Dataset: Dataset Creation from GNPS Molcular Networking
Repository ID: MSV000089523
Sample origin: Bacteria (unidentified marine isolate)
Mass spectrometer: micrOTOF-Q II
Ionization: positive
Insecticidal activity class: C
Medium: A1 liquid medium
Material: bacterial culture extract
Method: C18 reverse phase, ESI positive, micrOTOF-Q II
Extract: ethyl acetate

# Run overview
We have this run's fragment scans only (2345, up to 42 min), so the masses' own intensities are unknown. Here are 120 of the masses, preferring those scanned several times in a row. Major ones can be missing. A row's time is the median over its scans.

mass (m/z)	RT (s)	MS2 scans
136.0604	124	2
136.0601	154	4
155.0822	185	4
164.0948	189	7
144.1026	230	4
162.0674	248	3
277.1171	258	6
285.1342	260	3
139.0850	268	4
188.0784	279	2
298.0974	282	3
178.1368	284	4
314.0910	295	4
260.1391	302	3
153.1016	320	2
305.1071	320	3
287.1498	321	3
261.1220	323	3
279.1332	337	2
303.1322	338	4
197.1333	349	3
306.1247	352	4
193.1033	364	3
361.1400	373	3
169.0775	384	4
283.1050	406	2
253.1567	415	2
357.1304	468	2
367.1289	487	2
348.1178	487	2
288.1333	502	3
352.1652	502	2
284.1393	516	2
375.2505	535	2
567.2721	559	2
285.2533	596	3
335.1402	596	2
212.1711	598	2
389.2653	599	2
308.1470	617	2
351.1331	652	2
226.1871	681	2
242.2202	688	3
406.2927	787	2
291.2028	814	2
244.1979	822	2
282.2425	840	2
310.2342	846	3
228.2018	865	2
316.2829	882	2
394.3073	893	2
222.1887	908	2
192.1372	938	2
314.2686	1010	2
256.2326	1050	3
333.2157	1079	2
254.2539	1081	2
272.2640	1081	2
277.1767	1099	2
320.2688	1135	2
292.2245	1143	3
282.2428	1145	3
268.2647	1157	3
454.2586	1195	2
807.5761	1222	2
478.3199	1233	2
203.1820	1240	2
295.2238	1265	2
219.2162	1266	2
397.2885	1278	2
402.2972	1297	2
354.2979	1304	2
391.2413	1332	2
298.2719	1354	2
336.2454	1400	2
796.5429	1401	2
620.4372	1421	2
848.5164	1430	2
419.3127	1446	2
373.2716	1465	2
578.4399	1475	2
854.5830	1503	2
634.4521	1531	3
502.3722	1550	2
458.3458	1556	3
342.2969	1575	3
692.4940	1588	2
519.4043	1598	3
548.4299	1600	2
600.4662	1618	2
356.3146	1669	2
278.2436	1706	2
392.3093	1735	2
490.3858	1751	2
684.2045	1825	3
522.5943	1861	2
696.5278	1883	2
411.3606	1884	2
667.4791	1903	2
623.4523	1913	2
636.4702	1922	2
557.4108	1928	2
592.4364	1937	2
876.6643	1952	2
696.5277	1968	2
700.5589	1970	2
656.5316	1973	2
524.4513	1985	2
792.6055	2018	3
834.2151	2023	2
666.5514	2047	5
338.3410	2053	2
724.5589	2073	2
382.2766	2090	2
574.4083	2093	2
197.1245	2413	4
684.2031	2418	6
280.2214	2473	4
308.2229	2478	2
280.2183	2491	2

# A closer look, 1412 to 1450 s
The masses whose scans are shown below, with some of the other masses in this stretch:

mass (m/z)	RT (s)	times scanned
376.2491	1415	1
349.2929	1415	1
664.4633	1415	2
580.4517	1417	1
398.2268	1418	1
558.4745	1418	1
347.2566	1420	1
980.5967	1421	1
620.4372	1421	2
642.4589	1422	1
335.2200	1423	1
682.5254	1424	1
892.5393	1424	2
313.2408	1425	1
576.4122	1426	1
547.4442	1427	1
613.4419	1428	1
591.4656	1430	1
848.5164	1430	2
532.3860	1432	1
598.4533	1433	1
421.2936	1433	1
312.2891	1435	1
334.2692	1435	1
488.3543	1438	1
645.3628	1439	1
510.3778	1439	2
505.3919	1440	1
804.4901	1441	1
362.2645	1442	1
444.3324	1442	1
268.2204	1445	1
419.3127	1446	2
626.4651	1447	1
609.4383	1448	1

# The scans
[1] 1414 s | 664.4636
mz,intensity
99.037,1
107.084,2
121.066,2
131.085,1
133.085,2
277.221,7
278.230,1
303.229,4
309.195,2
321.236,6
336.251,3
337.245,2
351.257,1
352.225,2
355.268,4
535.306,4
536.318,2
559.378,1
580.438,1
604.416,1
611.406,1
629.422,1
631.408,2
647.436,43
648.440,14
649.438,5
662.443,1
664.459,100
Likely formula C34H62O11 ([M+NH4]+, ion C34H66NO11+).
Chance of each structure for C34H62O11 [M+NH4]+: Oxtoxynol-10, CC(C)(C)CC(C)(C)c1ccc(OCCOCCOCCOCCOCCOCCOCCOCCOCCOCCO)cc1, p=48%; CCCCCC(C)(C)c1ccc(OCCOCCOCCOCCOCCOCCOCCOCCOCCOCCO)cc1, p=7%; CCCCCCCCc1ccc(OCCOCCOCCOCCOCCOCCOCCOCCOCCOCCO)cc1, p=4%; CCCCCCCCc1ccccc1OCCOCCOCCOCCOCCOCCOCCOCCOCCOCCO, p=4%; something else, p=37%
Peak assignments: m/z 664.459 C34H66NO11+ (precursor); m/z 647.436 C34H63O11+; m/z 535.306 C26H47O11+; m/z 336.251 C20H34NO3+; m/z 303.229 C20H31O2+; m/z 133.085 C6H13O3+; m/z 121.066 C8H9O+; m/z 107.084 C8H11+

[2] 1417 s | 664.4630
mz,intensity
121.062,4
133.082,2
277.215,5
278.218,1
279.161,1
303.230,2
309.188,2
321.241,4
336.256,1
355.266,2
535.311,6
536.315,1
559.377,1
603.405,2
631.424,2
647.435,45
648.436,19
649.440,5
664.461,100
Ion formula C34H66NO11+; adduct and structure open. Likely class: Benzene and substituted derivatives.
Peak assignments: m/z 664.461 C34H66NO11+ (precursor); m/z 647.435 C34H63O11+; m/z 603.405 C32H59O10+; m/z 535.311 C26H47O11+; m/z 355.266 C24H35O2+; m/z 321.241 C20H33O3+; m/z 309.188 C14H29O7+; m/z 277.215 C18H29O2+

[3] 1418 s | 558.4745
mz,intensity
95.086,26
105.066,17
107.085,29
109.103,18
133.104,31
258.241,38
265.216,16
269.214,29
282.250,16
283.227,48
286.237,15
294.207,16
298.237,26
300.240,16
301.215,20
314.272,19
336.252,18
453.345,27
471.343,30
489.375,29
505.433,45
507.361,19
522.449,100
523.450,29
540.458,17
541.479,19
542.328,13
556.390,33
Best ion formula, uncertain: C32H64NO6+.
Peak assignments: m/z 540.458 C32H62NO5+; m/z 522.449 C32H60NO4+; m/z 301.215 C20H29O2+; m/z 298.237 C17H32NO3+; m/z 294.207 C17H28NO3+; m/z 286.237 C16H32NO3+; m/z 283.227 C17H31O3+; m/z 265.216 C17H29O2+; m/z 258.241 C15H32NO2+; m/z 107.085 C8H11+; m/z 95.086 C7H11+

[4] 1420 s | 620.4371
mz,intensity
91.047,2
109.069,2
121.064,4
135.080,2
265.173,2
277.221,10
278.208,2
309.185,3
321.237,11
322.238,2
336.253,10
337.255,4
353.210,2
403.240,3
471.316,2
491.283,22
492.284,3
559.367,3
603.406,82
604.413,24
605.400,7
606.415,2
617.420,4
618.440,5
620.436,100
Likely formula C32H58O10 ([M+NH4]+, ion C32H62NO10+).
Chance of each structure for C32H58O10 [M+NH4]+: Igepal CA, CC(C)(C)CC(C)(C)c1ccc(OCCOCCOCCOCCOCCOCCOCCOCCOCCO)cc1, p=52%; something else, p=48%
Peak assignments: m/z 620.436 C32H62NO10+ (precursor); m/z 603.406 C32H59O10+; m/z 491.283 C24H43O10+; m/z 336.253 C20H34NO3+; m/z 321.237 C20H33O3+; m/z 121.064 C8H9O+

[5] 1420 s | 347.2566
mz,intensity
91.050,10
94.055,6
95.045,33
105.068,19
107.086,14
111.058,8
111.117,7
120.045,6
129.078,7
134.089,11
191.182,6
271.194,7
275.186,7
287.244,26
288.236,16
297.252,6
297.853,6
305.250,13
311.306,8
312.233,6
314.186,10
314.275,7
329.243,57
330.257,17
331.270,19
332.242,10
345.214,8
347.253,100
Mass differences fit H2O to 329.243. Candidate ion formulas, none certain: C17H35N2O5+ 0.61. If right, neutral C17H34N2O5, [M+H]+. Under C17H35N2O5+: assigned product ions: 329.243 C17H33N2O4+, 275.186 C14H27O5+, 120.045 C7H6NO+, 111.117 C8H15+, 107.086 C8H11+, 105.068 C8H9+, 91.050 C2H7N2O2+. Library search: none.

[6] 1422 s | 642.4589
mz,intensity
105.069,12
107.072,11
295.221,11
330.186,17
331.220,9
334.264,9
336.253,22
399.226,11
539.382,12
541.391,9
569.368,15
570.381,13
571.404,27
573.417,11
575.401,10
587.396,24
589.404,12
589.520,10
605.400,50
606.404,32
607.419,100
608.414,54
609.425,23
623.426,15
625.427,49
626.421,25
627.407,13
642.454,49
Mass differences fit NH3 to 625.427, H2O + NH3 to 607.419. Candidate ion formulas, none certain: C35H64NO9+ 0.23. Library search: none.

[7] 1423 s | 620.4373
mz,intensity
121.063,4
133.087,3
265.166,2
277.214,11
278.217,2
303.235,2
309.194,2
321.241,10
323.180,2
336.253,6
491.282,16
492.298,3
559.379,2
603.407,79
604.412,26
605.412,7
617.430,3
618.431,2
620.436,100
Tentatively Igepal CA, CC(C)(C)CC(C)(C)c1ccc(OCCOCCOCCOCCOCCOCCOCCOCCOCCO)cc1 (C32H58O10, [M+NH4]+).
Chance of each structure for C32H58O10 [M+NH4]+: Igepal CA, CC(C)(C)CC(C)(C)c1ccc(OCCOCCOCCOCCOCCOCCOCCOCCOCCO)cc1, p=51%; something else, p=49%
Peak assignments: m/z 620.436 C32H62NO10+ (precursor); m/z 603.407 C32H59O10+; m/z 491.282 C24H43O10+; m/z 336.253 C20H34NO3+; m/z 321.241 C20H33O3+; m/z 277.214 C18H29O2+; m/z 133.087 C6H13O3+; m/z 121.063 C8H9O+

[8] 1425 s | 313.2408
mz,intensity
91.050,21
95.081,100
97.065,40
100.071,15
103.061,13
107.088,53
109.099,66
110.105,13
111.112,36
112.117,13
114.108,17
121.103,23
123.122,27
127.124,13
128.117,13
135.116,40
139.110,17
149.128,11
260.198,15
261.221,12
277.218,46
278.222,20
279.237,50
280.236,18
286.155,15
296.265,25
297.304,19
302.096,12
Mass differences fit 2 H2O to 277.218. Low-mass fragments fit 127.124 C7H15N2+. Formula: undetermined. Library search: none.

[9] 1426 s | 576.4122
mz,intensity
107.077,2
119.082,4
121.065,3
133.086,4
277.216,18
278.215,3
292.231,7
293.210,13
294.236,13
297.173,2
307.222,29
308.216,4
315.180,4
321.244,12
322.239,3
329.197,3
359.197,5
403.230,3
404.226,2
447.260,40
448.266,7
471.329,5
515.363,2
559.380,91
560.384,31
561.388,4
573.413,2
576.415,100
Tentatively Anapoe-X-114, CC(C)(C)CC(C)(C)c1ccc(OCCOCCOCCOCCOCCOCCOCCOCCO)cc1 (C30H54O9, [M+NH4]+).
Chance of each structure for C30H54O9 [M+NH4]+: Anapoe-X-114, CC(C)(C)CC(C)(C)c1ccc(OCCOCCOCCOCCOCCOCCOCCOCCO)cc1, p=60%; something else, p=40%
Peak assignments: m/z 559.380 C30H55O9+; m/z 471.329 C26H47O7+; m/z 447.260 C22H39O9+; m/z 307.222 C19H31O3+; m/z 293.210 C18H29O3+; m/z 277.216 C18H29O2+; m/z 133.086 C6H13O3+

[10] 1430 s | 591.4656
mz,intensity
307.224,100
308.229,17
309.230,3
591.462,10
Best ion formula, uncertain: C34H64NaO6+.

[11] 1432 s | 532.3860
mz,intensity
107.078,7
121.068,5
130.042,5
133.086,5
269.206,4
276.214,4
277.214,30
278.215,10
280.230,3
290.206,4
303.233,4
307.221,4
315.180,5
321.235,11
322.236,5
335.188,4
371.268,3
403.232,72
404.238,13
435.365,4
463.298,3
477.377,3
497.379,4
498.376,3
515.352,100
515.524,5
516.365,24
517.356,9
Tentatively CC(C)(C)CC(C)(C)c1ccc(OCCOCCOCCOCCOCCOCCOCCO)cc1 (C28H50O8, [M+NH4]+). Likely class: Benzene and substituted derivatives.
Chance of each structure for C28H50O8 [M+NH4]+: CC(C)(C)CC(C)(C)c1ccc(OCCOCCOCCOCCOCCOCCOCCO)cc1, p=61%; CCCCCC(C)(C)c1ccc(OCCOCCOCCOCCOCCOCCOCCO)cc1, p=3%; something else, p=36%
Peak assignments: m/z 515.352 C28H51O8+; m/z 403.232 C20H35O8+; m/z 315.180 C16H27O6+; m/z 277.214 C18H29O2+

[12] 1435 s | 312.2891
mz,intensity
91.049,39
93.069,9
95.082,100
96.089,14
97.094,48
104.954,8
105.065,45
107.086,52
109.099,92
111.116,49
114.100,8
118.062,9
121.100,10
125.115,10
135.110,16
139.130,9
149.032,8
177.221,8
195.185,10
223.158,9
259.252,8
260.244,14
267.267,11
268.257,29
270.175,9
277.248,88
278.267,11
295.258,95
Best ion formula, uncertain: C19H38NO2+. Much of the strong signal is not assigned to this ion.

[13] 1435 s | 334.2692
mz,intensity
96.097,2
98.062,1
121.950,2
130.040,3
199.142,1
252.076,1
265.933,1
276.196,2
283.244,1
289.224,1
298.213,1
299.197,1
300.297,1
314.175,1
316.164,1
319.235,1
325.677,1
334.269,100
Best ion formula, uncertain: C19H37NNaO2+. This ion alone may not settle the call.

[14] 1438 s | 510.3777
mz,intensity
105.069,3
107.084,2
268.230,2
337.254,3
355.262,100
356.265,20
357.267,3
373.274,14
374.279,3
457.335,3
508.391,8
Likely formula C29H48O6 ([M+NH4]+, ion C29H52NO6+). Much of the strong signal is not assigned to this ion.

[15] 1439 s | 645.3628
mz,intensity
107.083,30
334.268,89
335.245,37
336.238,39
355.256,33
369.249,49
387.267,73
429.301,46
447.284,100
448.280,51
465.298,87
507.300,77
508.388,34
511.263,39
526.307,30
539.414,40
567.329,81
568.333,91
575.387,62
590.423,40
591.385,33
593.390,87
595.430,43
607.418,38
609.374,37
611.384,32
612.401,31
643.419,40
Best ion formula, uncertain: C36H53O10+.
Peak assignments: m/z 567.329 C34H47O7+; m/z 511.263 C30H39O7+; m/z 465.298 C30H41O4+; m/z 447.284 C30H39O3+; m/z 429.301 C27H41O4+; m/z 387.267 C28H35O+; m/z 369.249 C17H37O8+; m/z 335.245 C17H35O6+; m/z 107.083 C8H11+

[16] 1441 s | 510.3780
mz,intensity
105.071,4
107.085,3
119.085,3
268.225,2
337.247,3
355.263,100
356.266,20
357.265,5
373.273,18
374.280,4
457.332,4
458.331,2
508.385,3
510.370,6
Likely formula C29H48O6 ([M+NH4]+, ion C29H52NO6+). Much of the strong signal is not assigned to this ion.

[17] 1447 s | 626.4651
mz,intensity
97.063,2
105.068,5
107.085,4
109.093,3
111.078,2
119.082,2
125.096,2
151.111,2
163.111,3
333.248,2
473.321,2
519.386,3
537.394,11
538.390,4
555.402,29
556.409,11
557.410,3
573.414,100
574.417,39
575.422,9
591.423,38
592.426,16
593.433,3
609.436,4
Mass differences fit H2O + NH3 to 591.423. Candidate ion formulas, none certain: C35H64NO8+ 0.39. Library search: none.

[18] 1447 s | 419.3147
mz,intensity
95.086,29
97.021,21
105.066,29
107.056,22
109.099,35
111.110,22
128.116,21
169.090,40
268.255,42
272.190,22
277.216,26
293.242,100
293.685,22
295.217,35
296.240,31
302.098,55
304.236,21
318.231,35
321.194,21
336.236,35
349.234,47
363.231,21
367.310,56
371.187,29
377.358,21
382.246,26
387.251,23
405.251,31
Low-mass fragments fit 128.116 C6H14N3+, 95.086 C7H11+. Formula: undetermined. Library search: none.

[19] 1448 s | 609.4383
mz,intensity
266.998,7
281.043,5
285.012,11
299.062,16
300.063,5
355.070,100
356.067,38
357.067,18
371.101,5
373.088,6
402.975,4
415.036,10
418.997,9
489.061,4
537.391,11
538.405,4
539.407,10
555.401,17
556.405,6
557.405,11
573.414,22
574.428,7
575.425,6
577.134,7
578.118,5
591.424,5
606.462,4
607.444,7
Mass differences fit 2 H2O to 573.414, 3 H2O to 555.401. Formula: undetermined. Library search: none.

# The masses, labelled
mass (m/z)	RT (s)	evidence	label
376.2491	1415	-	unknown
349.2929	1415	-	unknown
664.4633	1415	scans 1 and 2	probably C34H62O11 [M+NH4]+
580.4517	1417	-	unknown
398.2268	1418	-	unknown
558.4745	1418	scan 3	tentatively C32H64NO6+
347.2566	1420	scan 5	unknown
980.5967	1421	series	likely a PEG-type polymer or detergent, one of a series with steps of C2H4O
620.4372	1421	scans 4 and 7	tentatively Igepal CA, C32H58O10 [M+NH4]+, usually a lab contaminant
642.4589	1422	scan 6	unknown
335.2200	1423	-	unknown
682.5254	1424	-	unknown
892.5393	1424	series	likely a PEG-type polymer or detergent, one of a series with steps of C2H4O
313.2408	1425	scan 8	unknown
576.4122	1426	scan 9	tentatively Anapoe-X-114, C30H54O9 [M+NH4]+, usually a lab contaminant
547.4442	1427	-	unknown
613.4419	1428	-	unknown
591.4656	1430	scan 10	tentatively C34H64NaO6+
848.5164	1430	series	likely a PEG-type polymer or detergent, one of a series with steps of C2H4O
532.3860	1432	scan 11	tentatively CC(C)(C)CC(C)(C)c1ccc(OCCOCCOCCOCCOCCOCCOCCO)cc1, C28H50O8 [M+NH4]+, usually a lab contaminant
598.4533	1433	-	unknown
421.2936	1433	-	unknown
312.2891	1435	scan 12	tentatively C19H38NO2+ (the spectrum may be mixed)
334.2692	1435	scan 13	tentatively C19H37NNaO2+
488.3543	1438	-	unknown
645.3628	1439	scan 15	tentatively C36H53O10+
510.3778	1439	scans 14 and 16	probably C29H48O6 [M+NH4]+ (the spectrum may be mixed)
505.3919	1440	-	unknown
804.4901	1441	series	likely a PEG-type polymer or detergent, one of a series with steps of C2H4O
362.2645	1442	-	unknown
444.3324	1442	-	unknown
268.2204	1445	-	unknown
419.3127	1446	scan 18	unknown
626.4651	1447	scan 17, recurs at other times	unknown (perhaps background, or a peak's tail)
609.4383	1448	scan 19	unknown